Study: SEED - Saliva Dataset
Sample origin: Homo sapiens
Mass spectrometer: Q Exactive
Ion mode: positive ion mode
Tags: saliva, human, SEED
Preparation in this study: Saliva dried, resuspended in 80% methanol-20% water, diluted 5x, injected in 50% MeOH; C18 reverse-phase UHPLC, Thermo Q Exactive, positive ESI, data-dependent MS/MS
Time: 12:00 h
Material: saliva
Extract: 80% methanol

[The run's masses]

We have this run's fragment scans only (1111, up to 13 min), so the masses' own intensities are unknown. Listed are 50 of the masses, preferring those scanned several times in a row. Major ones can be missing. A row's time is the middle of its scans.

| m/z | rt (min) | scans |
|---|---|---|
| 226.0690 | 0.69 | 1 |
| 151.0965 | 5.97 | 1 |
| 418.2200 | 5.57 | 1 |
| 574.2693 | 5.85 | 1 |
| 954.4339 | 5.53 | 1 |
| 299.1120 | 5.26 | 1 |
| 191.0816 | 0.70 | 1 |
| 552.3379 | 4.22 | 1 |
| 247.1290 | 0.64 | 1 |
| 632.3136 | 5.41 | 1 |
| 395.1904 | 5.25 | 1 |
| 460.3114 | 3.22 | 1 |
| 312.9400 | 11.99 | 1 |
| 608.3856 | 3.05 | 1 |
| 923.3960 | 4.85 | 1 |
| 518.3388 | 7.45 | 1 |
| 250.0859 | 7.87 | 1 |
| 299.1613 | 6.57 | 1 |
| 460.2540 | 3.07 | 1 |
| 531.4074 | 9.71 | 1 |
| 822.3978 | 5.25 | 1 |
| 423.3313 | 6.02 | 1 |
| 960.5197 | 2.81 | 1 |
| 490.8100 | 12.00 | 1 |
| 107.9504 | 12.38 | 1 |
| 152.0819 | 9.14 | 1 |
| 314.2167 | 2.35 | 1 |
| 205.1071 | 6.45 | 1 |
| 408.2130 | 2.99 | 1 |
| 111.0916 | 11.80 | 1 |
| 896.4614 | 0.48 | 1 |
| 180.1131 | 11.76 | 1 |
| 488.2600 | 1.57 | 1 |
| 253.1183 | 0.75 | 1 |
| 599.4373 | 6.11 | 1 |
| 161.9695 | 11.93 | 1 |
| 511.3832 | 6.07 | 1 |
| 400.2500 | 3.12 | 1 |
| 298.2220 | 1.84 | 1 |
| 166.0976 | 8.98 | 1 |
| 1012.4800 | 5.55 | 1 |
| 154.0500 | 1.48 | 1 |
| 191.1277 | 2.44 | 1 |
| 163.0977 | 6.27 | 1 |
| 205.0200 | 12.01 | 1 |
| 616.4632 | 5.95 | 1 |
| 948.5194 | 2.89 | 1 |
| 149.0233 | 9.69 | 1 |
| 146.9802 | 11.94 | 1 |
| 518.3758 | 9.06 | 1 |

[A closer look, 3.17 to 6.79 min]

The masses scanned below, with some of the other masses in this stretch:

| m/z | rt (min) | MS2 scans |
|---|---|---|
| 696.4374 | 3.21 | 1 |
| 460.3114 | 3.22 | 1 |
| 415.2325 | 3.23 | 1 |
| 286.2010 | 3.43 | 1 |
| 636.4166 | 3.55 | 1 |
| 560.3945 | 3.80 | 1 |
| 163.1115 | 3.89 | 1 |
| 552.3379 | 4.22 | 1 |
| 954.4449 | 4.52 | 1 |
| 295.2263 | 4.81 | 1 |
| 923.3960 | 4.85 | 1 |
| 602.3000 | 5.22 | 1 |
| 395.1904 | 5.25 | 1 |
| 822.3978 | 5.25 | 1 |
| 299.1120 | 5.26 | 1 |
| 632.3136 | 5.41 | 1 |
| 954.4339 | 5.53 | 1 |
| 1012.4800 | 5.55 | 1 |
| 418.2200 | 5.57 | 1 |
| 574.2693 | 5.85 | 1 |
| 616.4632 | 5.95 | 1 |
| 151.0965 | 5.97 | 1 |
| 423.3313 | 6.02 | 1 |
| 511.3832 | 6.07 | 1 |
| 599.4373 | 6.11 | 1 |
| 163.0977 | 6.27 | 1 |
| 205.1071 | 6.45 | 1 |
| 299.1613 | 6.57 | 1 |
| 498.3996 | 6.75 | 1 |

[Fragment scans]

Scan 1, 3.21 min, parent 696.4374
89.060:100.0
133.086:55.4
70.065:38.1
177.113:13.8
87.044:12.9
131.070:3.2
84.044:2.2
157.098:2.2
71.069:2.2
Ion formula C30H66NO16+; adduct and structure open. (p = 0.99).
Peak formulas, by exact mass:
177.113 C8H17O4+
133.086 C6H13O3+
89.060 C4H9O2+
87.044 C4H7O2+

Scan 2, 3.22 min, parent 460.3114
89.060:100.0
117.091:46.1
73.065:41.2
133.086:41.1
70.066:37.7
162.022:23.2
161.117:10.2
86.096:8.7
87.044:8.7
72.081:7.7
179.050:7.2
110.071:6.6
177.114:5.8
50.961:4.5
Ion formula C20H46NO10+; adduct and structure open. (p = 1.00).
Peak formulas, by exact mass:
161.117 C8H17O3+
133.086 C6H13O3+
117.091 C6H13O2+
89.060 C4H9O2+
87.044 C4H7O2+
73.065 C4H9O+

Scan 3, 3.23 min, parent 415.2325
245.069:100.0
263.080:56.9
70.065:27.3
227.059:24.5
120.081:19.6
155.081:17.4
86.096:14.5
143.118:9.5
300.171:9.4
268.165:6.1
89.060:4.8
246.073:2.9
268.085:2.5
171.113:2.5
Low-mass fragments fit 155.081 C7H11N2O2+, 143.118 C7H15N2O+, 120.081 C8H10N+, 86.096 C5H12N+, 70.065 C4H8N+. Commonly read as 120.081 (phenylalanine immonium), 70.065 (proline immonium), though other structures fit.

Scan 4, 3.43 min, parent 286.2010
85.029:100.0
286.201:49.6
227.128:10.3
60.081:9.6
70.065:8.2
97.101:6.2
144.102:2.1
Ion formula C15H28NO4+; adduct and structure open. (p = 1.00).
Peak formulas, by exact mass:
286.201 precursor
227.128 C12H19O4+
97.101 C7H13+
85.029 C4H5O2+
70.065 C4H8N+
60.081 C3H10N+

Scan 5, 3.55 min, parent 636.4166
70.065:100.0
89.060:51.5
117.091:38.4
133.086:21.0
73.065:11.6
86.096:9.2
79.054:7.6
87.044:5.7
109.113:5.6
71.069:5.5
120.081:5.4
Ion formula C28H62NO14+; adduct and structure open. (p = 0.91).
Peak formulas, by exact mass:
133.086 C6H13O3+
117.091 C6H13O2+
89.060 C4H9O2+
87.044 C4H7O2+
79.054 C6H7+
73.065 C4H9O+

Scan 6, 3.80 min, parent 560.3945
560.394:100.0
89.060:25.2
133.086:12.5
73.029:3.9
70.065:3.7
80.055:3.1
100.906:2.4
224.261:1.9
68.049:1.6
Low-mass fragments fit 133.086 C6H13O3+, 89.060 C4H9O2+, 73.029 C3H5O2+, 70.065 C4H8N+, 68.049 C4H6N+. Commonly read as 133.086 (polyethylene glycol unit), 89.060 (polyethylene glycol unit), though other structures fit.

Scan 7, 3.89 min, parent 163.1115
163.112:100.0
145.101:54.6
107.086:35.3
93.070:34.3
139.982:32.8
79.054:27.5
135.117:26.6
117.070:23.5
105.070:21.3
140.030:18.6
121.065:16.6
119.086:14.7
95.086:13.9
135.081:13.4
Ion formula C11H15O+; adduct and structure open. (p = 1.00).
Peak formulas, by exact mass:
163.112 precursor
145.101 C11H13+
135.117 C10H15+
135.081 C9H11O+
121.065 C8H9O+
119.086 C9H11+
117.070 C9H9+
107.086 C8H11+
105.070 C8H9+
95.086 C7H11+
93.070 C7H9+
79.054 C6H7+

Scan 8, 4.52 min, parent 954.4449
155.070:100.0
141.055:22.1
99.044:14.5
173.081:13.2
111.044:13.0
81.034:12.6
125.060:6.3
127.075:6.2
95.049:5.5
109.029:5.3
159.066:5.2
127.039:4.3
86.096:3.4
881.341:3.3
Low-mass fragments fit 173.081 C8H13O4+, 155.070 C8H11O3+, 141.055 C7H9O3+, 127.075 C7H11O2+, 125.060 C7H9O2+, 111.044 C6H7O2+, 109.029 C6H5O2+, 99.044 C5H7O2+, 95.049 C6H7O+, 81.034 C5H5O+.

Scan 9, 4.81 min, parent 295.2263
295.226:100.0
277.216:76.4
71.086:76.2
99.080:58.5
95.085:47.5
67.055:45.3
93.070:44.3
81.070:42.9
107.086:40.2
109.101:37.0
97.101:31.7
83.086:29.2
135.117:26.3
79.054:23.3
Likely formula C18H30O3 ([M+H]+, ion C18H31O3+). (p = 0.94).
Peak formulas, by exact mass:
295.226 precursor
277.216 C18H29O2+
135.117 C10H15+
109.101 C8H13+
107.086 C8H11+
99.080 C6H11O+
97.101 C7H13+
95.085 C7H11+
93.070 C7H9+
83.086 C6H11+
81.070 C6H9+
79.054 C6H7+
71.086 C5H11+
67.055 C5H7+

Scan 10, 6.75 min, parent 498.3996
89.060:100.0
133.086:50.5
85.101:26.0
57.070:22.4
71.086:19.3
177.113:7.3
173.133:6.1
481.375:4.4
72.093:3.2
[M+NH4]+ of C25H52O8; a weak lead is CCCCCCCCCCCOCCOCCOCCOCCOCCOCCOCCO or something close to it. (p = 0.70). Class: Organooxygen compounds.
Peak formulas, by exact mass:
481.375 C25H53O8+
177.113 C8H17O4+
173.133 C13H17+
133.086 C6H13O3+
89.060 C4H9O2+
85.101 C6H13+
71.086 C5H11+
57.070 C4H9+

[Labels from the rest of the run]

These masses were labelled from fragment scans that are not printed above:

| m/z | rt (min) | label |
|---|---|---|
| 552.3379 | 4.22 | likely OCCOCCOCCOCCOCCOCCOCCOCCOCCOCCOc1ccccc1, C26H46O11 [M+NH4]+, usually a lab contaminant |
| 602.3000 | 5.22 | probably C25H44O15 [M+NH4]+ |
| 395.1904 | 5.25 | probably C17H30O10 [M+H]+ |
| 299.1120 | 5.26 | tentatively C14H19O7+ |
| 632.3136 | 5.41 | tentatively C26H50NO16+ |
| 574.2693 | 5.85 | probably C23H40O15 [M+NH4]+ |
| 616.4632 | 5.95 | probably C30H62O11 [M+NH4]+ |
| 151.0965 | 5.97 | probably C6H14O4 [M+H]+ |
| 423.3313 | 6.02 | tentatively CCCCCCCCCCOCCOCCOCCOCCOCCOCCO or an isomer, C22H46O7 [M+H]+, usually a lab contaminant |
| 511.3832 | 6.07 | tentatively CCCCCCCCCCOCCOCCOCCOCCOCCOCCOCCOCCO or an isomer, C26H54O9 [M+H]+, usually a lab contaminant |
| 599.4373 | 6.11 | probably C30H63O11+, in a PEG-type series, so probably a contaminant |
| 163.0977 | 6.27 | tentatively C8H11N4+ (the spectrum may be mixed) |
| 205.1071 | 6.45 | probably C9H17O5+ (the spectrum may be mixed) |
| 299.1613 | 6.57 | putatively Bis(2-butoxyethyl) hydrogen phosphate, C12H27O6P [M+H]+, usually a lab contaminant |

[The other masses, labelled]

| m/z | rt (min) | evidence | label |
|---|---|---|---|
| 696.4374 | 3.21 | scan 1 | C30H66NO16+, in a PEG-type series, so probably a contaminant |
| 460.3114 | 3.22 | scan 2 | C20H46NO10+ |
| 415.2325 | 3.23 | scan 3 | unlabelled |
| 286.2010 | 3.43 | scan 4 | C15H28NO4+ |
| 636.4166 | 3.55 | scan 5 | C28H62NO14+ |
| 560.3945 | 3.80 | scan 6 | unlabelled |
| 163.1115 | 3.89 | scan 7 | C11H15O+ |
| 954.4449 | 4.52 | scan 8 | unlabelled |
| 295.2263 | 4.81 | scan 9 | probably C18H30O3 [M+H]+ |
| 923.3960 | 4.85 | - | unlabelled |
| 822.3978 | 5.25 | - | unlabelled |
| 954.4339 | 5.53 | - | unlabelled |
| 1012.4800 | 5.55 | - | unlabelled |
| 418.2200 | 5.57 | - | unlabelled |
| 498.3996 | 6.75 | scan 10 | tentatively CCCCCCCCCCCOCCOCCOCCOCCOCCOCCOCCO or an isomer, C25H52O8 [M+NH4]+, usually a lab contaminant |